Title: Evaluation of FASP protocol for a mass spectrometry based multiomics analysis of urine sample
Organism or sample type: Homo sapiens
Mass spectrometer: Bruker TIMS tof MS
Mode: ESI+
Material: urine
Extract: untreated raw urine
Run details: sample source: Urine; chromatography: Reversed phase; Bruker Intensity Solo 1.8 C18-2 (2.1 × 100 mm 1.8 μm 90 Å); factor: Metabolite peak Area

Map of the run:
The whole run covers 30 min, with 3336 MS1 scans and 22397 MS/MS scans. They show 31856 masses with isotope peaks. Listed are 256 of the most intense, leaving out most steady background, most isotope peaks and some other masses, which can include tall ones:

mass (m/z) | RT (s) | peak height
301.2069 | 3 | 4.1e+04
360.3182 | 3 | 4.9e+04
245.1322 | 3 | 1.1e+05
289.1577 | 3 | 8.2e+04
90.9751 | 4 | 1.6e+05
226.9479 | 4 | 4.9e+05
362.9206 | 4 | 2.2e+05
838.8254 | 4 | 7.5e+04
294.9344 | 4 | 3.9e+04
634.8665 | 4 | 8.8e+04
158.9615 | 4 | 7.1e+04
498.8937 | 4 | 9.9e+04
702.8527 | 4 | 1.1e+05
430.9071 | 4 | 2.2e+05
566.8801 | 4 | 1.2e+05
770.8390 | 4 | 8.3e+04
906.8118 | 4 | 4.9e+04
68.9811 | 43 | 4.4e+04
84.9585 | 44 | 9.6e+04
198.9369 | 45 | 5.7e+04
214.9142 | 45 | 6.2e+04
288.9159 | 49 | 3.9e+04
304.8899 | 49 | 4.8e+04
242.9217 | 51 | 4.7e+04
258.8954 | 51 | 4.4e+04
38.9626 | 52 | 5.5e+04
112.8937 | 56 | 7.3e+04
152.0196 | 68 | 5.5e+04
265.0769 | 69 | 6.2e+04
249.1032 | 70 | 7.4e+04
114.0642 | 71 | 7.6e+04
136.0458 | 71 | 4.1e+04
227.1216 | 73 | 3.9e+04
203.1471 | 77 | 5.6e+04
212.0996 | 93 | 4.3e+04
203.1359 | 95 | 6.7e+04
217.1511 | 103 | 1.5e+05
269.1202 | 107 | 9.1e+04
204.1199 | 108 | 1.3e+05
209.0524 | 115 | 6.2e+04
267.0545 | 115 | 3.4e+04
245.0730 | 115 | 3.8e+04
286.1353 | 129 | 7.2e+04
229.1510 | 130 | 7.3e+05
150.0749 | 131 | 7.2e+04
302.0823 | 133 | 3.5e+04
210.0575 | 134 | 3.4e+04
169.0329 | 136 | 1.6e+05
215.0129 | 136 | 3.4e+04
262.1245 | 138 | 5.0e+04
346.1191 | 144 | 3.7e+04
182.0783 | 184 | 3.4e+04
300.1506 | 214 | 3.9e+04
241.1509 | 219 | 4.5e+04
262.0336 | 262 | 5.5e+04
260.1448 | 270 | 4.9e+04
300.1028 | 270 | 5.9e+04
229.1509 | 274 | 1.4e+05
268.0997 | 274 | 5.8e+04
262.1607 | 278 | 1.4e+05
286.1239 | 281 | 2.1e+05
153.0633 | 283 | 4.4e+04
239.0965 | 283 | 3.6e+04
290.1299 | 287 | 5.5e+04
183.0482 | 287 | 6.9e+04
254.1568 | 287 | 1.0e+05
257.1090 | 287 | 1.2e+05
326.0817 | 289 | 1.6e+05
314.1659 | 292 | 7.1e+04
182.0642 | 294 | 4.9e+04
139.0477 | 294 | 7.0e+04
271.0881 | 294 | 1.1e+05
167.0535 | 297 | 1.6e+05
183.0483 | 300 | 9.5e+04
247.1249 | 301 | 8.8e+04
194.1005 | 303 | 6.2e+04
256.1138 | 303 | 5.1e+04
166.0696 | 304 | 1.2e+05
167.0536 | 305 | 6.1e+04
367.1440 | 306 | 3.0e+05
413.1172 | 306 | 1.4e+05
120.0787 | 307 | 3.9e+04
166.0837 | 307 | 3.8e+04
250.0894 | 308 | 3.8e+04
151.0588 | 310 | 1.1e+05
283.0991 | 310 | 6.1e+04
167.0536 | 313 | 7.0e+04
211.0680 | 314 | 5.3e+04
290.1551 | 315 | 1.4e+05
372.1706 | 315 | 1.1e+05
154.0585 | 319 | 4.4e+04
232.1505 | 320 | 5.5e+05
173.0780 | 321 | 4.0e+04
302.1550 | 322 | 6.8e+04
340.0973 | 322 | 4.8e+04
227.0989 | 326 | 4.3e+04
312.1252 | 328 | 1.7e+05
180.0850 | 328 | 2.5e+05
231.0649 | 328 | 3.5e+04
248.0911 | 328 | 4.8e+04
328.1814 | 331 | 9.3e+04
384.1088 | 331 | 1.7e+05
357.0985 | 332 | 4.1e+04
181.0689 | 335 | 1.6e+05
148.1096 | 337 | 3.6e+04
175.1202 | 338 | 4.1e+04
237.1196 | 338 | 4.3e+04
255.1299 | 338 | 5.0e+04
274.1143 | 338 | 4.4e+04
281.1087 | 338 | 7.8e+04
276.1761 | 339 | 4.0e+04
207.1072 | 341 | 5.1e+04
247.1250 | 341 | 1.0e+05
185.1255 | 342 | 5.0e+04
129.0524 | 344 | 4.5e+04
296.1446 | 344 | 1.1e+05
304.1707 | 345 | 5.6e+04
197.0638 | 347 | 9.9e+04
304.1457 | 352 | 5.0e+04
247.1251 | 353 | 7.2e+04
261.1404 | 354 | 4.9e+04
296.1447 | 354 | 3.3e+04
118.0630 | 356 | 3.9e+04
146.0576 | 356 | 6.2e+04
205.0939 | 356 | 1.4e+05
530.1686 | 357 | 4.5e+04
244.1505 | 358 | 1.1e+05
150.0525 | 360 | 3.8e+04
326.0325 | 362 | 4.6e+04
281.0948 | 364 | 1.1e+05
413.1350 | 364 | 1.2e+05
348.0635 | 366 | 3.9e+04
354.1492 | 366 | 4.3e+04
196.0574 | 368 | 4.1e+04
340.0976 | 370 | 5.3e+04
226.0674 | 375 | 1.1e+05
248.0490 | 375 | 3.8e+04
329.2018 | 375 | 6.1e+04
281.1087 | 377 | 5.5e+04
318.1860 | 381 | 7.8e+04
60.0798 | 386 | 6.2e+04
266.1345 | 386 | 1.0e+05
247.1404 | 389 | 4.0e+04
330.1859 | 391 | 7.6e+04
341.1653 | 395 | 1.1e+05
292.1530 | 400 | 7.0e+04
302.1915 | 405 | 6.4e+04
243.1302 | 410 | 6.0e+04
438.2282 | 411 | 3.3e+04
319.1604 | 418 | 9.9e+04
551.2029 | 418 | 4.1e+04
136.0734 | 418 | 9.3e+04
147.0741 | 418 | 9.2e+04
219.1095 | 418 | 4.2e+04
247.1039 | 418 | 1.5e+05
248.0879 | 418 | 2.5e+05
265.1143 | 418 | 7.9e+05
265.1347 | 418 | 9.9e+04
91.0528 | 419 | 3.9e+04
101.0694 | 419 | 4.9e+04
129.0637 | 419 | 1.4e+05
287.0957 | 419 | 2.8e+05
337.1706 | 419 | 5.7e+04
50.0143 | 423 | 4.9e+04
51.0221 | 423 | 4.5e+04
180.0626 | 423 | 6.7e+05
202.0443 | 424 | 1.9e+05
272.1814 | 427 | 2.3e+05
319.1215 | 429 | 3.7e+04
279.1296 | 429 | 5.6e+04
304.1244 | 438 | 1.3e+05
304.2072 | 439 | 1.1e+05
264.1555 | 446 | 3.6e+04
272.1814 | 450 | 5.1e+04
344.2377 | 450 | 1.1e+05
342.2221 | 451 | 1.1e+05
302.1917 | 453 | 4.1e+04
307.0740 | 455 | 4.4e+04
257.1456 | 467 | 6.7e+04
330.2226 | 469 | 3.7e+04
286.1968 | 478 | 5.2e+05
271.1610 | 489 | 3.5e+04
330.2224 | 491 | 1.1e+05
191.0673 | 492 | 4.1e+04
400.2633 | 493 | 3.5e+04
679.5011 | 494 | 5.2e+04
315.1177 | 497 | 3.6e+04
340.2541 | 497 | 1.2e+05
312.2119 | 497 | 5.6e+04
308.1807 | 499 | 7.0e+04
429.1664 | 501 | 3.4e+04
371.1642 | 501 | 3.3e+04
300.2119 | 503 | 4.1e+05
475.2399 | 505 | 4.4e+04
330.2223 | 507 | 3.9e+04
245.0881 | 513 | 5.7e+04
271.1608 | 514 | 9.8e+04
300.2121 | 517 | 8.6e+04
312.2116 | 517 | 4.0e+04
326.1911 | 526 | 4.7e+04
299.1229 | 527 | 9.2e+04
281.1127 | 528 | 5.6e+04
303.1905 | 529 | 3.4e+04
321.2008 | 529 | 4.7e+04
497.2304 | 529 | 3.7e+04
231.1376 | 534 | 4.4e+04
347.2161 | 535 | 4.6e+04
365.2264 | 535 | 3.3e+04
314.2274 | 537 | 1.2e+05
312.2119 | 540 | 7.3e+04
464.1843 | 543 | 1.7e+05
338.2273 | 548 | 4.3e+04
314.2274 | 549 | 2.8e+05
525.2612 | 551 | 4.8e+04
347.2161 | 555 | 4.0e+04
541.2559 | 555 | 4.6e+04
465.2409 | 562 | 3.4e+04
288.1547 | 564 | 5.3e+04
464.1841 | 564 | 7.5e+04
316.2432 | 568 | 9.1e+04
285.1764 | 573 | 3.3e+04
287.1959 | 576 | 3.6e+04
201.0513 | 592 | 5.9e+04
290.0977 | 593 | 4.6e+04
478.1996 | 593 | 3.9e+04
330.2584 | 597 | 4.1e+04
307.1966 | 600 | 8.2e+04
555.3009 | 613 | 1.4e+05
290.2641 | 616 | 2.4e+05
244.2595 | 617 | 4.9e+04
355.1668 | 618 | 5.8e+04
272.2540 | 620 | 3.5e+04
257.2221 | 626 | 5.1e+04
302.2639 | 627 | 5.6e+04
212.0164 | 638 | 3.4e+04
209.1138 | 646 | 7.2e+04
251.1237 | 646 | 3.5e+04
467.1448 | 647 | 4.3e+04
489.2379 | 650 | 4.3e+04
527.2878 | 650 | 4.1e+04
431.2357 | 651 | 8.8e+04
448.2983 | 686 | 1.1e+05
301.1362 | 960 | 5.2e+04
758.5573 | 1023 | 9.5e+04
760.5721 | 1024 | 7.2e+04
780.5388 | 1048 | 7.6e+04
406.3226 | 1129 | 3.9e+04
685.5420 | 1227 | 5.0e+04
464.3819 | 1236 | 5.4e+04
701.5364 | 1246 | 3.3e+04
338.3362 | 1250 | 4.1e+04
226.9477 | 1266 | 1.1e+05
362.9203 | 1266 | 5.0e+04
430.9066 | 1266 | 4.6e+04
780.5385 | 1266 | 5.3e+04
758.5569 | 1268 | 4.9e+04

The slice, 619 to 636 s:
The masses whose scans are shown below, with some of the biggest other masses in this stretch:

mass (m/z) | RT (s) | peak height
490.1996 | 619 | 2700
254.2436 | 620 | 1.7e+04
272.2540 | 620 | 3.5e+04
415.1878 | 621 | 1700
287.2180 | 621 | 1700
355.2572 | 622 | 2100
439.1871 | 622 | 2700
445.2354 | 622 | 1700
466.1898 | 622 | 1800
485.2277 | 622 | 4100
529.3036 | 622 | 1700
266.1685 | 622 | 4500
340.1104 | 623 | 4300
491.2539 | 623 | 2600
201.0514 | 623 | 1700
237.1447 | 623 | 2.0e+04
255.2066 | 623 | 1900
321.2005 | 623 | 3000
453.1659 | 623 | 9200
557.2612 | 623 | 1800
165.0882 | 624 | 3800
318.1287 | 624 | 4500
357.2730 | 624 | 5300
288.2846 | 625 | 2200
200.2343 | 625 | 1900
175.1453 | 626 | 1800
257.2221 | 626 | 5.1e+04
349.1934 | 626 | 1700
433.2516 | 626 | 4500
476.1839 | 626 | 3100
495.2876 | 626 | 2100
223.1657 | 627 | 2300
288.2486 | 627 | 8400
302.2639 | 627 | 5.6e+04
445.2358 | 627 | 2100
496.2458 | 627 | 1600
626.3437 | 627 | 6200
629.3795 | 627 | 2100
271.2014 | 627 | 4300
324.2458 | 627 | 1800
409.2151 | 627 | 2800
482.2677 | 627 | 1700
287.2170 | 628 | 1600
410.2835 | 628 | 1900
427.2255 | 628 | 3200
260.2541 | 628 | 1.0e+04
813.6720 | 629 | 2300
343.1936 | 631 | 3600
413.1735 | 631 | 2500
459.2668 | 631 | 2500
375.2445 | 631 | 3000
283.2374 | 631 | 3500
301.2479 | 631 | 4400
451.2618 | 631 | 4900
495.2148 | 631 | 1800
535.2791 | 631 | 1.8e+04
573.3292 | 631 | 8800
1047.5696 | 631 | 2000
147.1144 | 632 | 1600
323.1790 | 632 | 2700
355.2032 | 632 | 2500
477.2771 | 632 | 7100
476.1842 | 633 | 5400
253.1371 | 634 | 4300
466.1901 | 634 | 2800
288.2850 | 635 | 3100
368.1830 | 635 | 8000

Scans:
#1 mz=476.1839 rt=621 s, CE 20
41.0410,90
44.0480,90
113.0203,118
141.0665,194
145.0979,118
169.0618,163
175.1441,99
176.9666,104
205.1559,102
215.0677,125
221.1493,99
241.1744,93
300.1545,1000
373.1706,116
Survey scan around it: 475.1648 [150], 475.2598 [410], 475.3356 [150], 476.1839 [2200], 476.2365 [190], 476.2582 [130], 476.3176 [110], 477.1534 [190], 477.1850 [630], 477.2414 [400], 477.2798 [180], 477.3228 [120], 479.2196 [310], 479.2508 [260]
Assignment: Tentative composition C24H30NO9+. A better scan would help confirm this.
Fragment ions:
- m/z 44.0480 C2H6N+
- m/z 176.9666 C4HO8+
- m/z 205.1559 C14H21O+
- m/z 215.0677 C13H11O3+

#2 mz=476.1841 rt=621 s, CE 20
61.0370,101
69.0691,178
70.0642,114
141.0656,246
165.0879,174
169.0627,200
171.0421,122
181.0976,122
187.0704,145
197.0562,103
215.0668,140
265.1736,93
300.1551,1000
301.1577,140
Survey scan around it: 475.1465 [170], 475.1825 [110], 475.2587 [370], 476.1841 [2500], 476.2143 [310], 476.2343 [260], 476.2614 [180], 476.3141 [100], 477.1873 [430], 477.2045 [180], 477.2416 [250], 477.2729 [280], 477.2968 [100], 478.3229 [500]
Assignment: Tentative composition C24H30NO9+. A better scan would help confirm this.
Fragment ions:
- m/z 69.0691 C5H9+
- m/z 70.0642 C4H8N+
- m/z 169.0627 C12H9O+
- m/z 171.0421 C11H7O2+
- m/z 215.0668 C13H11O3+

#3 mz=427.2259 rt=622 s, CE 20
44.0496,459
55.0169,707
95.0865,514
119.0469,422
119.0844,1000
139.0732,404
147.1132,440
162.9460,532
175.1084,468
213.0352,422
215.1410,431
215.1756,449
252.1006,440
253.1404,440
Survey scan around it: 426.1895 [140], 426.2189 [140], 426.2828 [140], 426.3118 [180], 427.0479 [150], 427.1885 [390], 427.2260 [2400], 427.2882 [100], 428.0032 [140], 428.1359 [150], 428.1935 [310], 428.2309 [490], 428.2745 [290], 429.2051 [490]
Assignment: Tentative composition C22H35O8+. A better scan would help confirm this.

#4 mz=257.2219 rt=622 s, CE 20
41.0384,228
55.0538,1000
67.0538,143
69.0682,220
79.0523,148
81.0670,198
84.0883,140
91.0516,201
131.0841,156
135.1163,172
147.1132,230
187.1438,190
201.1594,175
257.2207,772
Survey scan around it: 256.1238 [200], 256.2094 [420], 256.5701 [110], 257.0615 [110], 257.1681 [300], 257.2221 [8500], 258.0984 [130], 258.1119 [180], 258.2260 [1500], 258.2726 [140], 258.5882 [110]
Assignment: Losses from the precursor: C4H8 to 201.1594. Small ions: 69.0682 C5H9+, 55.0538 C4H7+, 41.0384 C3H5+. Ranked ion formulas (unconfirmed): C19H29+ 0.17; C14H29N2O2+ 0.16.

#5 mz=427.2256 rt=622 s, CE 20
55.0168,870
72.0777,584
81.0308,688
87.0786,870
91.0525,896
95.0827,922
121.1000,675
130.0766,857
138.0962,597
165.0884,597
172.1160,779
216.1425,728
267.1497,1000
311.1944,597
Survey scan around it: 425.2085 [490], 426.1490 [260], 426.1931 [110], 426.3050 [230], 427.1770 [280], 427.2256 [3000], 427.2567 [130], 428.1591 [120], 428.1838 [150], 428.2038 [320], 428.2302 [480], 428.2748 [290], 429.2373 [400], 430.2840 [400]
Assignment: Tentative composition C22H35O8+. A better scan would help confirm this.

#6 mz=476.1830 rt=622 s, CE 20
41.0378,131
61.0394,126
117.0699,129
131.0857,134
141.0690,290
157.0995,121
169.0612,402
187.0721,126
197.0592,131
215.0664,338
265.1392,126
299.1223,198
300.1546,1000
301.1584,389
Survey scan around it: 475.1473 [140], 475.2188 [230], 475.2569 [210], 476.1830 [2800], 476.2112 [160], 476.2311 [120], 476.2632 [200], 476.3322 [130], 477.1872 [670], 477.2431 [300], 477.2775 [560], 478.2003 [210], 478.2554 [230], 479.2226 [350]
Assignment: Tentative composition C24H30NO9+. A better scan would help confirm this.
Fragment ions:
- m/z 41.0378 C3H5+
- m/z 117.0699 C9H9+
- m/z 131.0857 C10H11+
- m/z 141.0690 C11H9+
- m/z 157.0995 C12H13+
- m/z 197.0592 C13H9O2+
- m/z 265.1392 C15H21O4+

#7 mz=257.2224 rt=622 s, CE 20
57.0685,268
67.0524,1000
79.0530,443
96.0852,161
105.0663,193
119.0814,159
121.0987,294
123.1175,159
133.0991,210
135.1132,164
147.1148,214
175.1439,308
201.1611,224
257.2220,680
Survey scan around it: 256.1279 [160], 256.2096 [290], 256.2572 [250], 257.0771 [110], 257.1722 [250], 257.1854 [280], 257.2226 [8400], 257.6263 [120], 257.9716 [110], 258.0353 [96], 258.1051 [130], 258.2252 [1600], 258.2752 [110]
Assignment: Tentative composition C19H29+. A better scan would help confirm this.
Fragment ions:
- m/z 57.0685 C4H9+
- m/z 67.0524 C5H7+
- m/z 79.0530 C6H7+
- m/z 121.0987 C9H13+
- m/z 123.1175 C9H15+
- m/z 133.0991 C10H13+
- m/z 147.1148 C11H15+
- m/z 201.1611 C15H21+ (C4H8 lost)
- m/z 257.2220 precursor

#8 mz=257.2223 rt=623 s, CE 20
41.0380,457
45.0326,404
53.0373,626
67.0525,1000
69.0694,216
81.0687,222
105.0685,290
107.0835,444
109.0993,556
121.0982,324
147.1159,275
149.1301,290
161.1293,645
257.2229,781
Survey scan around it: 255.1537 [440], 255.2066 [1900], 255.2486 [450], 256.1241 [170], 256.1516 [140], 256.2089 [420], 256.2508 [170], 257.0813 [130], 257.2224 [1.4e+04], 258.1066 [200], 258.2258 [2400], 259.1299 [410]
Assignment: Tentative composition C19H29+.
Fragment ions:
- m/z 41.0380 C3H5+
- m/z 53.0373 C4H5+
- m/z 67.0525 C5H7+
- m/z 69.0694 C5H9+
- m/z 81.0687 C6H9+
- m/z 105.0685 C8H9+
- m/z 107.0835 C8H11+
- m/z 109.0993 C8H13+
- m/z 147.1159 C11H15+
- m/z 149.1301 C11H17+
- m/z 257.2229 precursor

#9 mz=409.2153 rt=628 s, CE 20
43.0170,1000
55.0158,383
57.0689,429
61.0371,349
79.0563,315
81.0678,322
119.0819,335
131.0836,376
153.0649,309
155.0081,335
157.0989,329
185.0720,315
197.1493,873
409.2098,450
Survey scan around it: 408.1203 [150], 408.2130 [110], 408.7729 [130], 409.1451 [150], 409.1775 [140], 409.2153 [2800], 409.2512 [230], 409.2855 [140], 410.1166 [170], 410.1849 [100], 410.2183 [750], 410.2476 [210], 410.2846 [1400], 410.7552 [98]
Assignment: Small ions: 57.0689 C4H9+, 55.0158 C3H3O+, 43.0170 C2H3O+.

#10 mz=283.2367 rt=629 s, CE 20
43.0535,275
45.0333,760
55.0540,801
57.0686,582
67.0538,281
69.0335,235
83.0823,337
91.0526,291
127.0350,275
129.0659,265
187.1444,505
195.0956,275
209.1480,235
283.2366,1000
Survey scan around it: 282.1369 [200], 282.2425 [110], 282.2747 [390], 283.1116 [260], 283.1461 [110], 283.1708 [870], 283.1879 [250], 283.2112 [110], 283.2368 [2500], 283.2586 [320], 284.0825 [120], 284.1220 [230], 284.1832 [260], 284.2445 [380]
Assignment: Small ions: 57.0686 C4H9+, 55.0540 C4H7+, 45.0333 C2H5O+, 43.0535 C3H7+.

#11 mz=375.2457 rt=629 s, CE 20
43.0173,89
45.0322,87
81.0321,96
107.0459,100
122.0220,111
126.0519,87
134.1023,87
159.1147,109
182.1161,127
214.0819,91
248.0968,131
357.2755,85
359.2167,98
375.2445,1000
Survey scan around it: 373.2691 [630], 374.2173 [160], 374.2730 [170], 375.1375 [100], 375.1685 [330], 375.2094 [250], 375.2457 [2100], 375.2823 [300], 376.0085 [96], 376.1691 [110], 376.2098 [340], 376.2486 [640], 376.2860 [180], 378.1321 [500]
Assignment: Small ions: 45.0322 C2H5O+, 43.0173 C2H3O+.

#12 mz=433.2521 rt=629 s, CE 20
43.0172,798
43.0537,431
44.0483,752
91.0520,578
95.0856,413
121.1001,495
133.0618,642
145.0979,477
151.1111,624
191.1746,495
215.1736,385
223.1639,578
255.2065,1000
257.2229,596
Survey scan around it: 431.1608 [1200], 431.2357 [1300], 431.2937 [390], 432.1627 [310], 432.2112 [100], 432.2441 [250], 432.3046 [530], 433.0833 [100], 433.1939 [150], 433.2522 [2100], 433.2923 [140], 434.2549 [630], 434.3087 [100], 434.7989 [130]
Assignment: Tentative composition C25H37O6+. A better scan would help confirm this. Some main peaks are unassigned, so the spectrum may be mixed.

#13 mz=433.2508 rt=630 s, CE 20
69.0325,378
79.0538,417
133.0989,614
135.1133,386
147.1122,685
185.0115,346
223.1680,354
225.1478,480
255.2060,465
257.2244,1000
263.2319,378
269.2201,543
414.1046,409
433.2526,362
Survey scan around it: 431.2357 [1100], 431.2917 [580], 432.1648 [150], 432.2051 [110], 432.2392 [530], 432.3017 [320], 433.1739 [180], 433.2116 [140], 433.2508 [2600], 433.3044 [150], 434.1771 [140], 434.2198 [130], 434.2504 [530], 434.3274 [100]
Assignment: Tentative composition C25H37O6+. A better scan would help confirm this. Some main peaks are unassigned, so the spectrum may be mixed.

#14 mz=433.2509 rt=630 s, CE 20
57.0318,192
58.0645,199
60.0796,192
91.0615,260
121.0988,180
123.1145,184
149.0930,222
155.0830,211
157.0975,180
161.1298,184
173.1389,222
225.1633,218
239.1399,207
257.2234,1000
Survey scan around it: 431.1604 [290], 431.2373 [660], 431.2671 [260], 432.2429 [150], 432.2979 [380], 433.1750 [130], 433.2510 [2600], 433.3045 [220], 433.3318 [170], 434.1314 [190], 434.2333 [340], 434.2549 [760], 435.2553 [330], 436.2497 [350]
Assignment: Tentative composition C25H37O6+. A better scan would help confirm this.

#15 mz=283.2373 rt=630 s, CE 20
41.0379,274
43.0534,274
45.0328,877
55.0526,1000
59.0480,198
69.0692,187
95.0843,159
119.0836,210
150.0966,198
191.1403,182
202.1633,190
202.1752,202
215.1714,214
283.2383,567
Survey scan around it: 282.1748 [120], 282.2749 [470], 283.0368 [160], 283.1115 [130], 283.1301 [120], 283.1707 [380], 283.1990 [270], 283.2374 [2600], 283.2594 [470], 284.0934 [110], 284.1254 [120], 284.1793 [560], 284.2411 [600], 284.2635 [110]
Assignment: Small ions: 69.0692 C5H9+, 59.0480 C3H7O+, 55.0526 C4H7+, 45.0328 C2H5O+, 43.0534 C3H7+, 41.0379 C3H5+. Ranked ion formulas (unconfirmed): C16H31N2O2+ 0.29.

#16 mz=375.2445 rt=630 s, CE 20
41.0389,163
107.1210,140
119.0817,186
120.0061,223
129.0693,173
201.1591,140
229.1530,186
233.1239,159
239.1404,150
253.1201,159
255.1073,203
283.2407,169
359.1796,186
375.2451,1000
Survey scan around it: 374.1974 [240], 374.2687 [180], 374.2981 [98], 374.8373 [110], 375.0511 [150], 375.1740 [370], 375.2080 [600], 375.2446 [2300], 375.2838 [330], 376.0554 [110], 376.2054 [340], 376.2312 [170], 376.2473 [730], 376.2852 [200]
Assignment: Small ions: 41.0389 C3H5+.

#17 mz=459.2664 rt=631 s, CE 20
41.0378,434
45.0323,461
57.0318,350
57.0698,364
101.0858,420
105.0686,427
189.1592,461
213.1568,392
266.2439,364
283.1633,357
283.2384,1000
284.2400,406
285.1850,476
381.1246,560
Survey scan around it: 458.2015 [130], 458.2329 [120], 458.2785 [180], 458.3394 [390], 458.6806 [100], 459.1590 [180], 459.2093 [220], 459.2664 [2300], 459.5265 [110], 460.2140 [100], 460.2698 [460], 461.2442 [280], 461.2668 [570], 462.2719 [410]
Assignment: Tentative composition C27H39O6+. A better scan would help confirm this. Some main peaks are unassigned, so the spectrum may be mixed.

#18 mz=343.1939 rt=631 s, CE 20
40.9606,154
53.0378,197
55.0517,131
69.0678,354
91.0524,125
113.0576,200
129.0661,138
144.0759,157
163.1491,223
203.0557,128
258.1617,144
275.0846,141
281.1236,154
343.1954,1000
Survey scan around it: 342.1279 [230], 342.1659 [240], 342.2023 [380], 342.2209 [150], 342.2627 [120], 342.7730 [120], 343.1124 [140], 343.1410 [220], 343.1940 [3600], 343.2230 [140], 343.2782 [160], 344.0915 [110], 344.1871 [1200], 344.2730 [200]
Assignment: Small ions: 163.1491 C12H19+, 69.0678 C5H9+.

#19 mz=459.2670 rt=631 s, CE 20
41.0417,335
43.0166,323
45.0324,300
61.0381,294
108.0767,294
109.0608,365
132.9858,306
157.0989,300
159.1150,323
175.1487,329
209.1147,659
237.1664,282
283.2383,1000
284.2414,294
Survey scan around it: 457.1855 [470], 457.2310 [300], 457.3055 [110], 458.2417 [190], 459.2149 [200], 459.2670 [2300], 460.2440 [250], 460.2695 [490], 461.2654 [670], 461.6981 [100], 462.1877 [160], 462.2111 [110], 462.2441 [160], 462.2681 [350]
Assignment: Tentative composition C27H39O6+. A better scan would help confirm this.
Fragment ions:
- m/z 43.0166 C2H3O+
- m/z 45.0324 C2H5O+
- m/z 157.0989 C12H13+
- m/z 159.1150 C12H15+
- m/z 175.1487 C13H19+
- m/z 209.1147 C12H17O3+
- m/z 237.1664 C11H25O5+
- m/z 283.2383 C21H31+

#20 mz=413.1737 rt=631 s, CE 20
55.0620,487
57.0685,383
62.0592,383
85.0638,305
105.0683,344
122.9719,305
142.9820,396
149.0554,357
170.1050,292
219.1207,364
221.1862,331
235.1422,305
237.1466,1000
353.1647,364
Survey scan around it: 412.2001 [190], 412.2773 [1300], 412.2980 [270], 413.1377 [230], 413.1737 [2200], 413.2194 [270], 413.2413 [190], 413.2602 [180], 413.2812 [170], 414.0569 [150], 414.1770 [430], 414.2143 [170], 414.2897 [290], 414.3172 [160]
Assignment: Small ions: 62.0592 C2H8NO+, 57.0685 C4H9+.

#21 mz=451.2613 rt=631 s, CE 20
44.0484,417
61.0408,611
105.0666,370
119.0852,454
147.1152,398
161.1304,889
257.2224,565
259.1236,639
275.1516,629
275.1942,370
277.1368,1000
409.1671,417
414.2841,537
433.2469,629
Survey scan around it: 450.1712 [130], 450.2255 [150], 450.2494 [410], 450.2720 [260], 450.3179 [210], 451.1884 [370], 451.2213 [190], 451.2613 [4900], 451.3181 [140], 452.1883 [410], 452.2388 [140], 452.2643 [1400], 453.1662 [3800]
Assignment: Small ions: 44.0484 C2H6N+. Ranked ion formulas (unconfirmed): C24H39N2O4S+ 0.26.

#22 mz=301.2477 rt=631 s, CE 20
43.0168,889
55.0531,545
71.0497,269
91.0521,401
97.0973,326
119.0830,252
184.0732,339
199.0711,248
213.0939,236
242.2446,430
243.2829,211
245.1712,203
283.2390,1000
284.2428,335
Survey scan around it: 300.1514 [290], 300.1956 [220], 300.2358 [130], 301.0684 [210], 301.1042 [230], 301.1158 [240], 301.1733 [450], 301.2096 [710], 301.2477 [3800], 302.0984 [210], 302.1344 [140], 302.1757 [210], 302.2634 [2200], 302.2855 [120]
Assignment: Losses from the precursor: H2O to 283.2390. Ranked ion formulas (unconfirmed): C16H33N2O3+ 0.53. If right, neutral C16H32N2O3, [M+H]+. If C16H33N2O3+: fragment formulas: 283.2390 C16H31N2O2+, 242.2446 C15H32NO+, 119.0830 C9H11+, 91.0521 C7H7+, 71.0497 C4H7O+, 55.0531 C4H7+, 43.0168 C2H3O+.

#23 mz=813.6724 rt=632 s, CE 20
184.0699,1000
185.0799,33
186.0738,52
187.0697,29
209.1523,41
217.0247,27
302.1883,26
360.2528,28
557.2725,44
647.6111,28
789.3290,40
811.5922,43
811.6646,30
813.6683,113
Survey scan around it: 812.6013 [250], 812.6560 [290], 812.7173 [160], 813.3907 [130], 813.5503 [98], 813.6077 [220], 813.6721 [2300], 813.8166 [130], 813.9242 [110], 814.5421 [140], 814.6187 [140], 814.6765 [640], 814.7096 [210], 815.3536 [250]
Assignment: Ion formula C47H94N2O6P+; adduct and structure open. A better scan would help confirm this.

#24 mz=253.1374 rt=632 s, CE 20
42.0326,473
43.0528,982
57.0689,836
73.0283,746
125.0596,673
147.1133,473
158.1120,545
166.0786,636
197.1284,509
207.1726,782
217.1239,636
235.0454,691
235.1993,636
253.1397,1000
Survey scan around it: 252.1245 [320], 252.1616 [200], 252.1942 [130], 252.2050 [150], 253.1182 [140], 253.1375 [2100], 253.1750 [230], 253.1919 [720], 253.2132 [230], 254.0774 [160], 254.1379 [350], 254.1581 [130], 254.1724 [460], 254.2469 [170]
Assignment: Small ions: 73.0283 C3H5O2+, 57.0689 C4H9+, 43.0528 C3H7+, 42.0326 C2H4N+.

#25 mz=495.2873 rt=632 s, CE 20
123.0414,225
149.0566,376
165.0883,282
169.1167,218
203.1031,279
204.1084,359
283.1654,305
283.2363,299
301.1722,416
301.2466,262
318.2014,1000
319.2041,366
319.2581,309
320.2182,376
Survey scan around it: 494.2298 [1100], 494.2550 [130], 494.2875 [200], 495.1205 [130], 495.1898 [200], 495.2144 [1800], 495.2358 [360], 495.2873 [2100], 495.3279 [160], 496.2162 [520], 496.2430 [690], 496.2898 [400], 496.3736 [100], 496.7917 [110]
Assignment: Losses from the precursor: C6H8O6 to 319.2581. The spectrum may be mixed.

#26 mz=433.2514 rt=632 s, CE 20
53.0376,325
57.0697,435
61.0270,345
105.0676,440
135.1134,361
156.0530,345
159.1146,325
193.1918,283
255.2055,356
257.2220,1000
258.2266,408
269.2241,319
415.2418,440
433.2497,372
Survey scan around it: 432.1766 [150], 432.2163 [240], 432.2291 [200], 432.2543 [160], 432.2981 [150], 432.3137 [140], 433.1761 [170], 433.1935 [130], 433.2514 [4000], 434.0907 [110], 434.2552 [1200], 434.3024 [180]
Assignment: Tentative composition C25H37O6+. A better scan would help confirm this.

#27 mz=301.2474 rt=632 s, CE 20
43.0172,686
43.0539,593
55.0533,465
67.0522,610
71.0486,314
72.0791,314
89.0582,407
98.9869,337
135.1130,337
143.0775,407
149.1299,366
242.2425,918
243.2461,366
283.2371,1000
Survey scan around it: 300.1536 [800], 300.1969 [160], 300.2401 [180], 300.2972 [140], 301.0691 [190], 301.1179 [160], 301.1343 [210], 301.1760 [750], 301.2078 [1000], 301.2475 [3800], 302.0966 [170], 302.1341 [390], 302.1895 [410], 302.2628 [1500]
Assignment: Ion formula C21H33O+; adduct and structure open. A better scan would help confirm this. Some main peaks are unassigned, so the spectrum may be mixed.

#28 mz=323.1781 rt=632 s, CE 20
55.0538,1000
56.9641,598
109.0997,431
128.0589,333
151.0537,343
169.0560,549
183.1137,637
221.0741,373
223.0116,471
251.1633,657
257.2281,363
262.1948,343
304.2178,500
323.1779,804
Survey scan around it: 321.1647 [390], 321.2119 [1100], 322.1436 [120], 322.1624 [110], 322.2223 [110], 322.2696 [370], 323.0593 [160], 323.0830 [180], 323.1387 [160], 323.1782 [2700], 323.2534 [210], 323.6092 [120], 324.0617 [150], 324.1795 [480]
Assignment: Small ions: 55.0538 C4H7+.

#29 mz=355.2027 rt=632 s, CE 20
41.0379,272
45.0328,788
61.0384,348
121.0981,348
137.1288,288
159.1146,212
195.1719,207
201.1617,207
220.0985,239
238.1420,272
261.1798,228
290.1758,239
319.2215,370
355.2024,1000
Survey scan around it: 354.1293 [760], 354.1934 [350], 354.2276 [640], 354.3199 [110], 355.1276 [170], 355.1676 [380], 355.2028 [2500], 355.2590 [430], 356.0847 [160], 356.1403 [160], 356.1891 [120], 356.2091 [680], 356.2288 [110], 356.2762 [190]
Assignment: Small ions: 45.0328 C2H5O+, 41.0379 C3H5+.

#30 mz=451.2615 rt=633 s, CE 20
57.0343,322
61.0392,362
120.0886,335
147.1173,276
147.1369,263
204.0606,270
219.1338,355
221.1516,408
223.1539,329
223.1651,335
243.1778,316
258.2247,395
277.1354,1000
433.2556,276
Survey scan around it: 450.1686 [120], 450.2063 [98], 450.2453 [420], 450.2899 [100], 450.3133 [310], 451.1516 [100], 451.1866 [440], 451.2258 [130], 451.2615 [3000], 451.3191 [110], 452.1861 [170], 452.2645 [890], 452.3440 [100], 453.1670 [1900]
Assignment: Small ions: 147.1369 C8H19O2+, 57.0343 C3H5O+.

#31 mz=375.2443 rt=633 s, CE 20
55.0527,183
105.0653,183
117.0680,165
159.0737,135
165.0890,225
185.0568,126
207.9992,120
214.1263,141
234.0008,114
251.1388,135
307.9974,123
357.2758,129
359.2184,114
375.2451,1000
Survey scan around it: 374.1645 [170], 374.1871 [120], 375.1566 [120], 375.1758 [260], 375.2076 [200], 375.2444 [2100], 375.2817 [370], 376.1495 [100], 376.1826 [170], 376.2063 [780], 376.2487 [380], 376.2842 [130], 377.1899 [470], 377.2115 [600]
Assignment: Small ions: 55.0527 C4H7+.

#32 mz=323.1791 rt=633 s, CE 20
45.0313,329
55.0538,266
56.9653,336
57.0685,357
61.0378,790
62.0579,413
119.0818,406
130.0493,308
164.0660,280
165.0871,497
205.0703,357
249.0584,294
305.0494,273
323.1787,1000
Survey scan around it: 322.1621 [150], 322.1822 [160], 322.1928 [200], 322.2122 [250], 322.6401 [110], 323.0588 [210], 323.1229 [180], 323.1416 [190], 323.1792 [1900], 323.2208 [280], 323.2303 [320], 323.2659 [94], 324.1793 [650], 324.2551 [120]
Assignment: Small ions: 62.0579 C2H8NO+, 57.0685 C4H9+, 55.0538 C4H7+. Ranked ion formulas (unconfirmed): C13H27N2O7+ 0.14.

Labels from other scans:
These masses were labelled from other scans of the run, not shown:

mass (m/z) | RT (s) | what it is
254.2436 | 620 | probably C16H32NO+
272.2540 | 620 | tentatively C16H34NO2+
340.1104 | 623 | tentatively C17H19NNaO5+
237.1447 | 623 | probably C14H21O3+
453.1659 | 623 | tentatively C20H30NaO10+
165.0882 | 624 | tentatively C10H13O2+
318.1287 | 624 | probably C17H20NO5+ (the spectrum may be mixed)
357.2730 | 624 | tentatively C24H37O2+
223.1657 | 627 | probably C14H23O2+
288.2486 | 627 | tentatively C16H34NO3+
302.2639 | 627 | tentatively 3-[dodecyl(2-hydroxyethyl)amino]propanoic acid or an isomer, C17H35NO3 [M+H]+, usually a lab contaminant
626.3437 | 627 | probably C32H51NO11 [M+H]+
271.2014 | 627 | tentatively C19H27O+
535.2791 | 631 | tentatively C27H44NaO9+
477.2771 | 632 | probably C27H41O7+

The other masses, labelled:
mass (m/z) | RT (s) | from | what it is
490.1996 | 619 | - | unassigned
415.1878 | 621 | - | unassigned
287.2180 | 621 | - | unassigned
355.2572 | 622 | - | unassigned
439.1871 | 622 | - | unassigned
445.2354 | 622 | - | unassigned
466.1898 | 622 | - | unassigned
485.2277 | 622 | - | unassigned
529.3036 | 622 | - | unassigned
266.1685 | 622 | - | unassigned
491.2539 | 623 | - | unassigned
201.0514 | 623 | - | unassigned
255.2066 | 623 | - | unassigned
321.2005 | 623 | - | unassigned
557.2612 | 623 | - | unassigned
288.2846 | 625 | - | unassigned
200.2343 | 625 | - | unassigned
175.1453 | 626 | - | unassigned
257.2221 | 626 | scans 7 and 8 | tentatively C19H29+
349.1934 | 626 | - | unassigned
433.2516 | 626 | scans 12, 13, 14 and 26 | tentatively C25H37O6+ (the spectrum may be mixed)
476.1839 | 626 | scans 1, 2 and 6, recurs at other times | tentatively C24H30NO9+ (perhaps background, or a peak's tail)
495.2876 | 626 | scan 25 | unassigned
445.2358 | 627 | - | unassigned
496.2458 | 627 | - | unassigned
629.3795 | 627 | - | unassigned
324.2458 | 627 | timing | probably [M+Na]+ of the molecule that gives 302.2639 (C17H35NO3), usually a lab contaminant
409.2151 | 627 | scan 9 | unassigned
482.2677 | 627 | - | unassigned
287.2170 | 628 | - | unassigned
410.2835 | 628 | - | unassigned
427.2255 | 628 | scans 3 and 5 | tentatively C22H35O8+
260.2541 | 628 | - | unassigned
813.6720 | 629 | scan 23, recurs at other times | probably C47H94N2O6P+ (perhaps background, or a peak's tail)
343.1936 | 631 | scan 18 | unassigned
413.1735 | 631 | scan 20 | unassigned
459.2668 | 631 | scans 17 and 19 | tentatively C27H39O6+ (the spectrum may be mixed)
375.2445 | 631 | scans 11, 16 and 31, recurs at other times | unassigned (perhaps background, or a peak's tail)
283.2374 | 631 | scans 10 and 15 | unassigned
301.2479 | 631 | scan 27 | probably C21H33O+ (the spectrum may be mixed)
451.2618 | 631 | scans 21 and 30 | unassigned
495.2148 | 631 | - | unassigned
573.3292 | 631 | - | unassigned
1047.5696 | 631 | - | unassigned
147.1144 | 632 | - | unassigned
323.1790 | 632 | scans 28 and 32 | unassigned
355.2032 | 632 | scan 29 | unassigned
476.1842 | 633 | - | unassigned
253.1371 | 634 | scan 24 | unassigned
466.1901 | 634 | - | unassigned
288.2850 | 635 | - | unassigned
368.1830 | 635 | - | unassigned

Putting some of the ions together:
- At 627 s, 2 masses probably come from one molecule, tentatively 3-[dodecyl(2-hydroxyethyl)amino]propanoic acid or an isomer (C17H35NO3), usually a lab contaminant: 302.2639 [M+H]+ and 324.2458 [M+Na]+.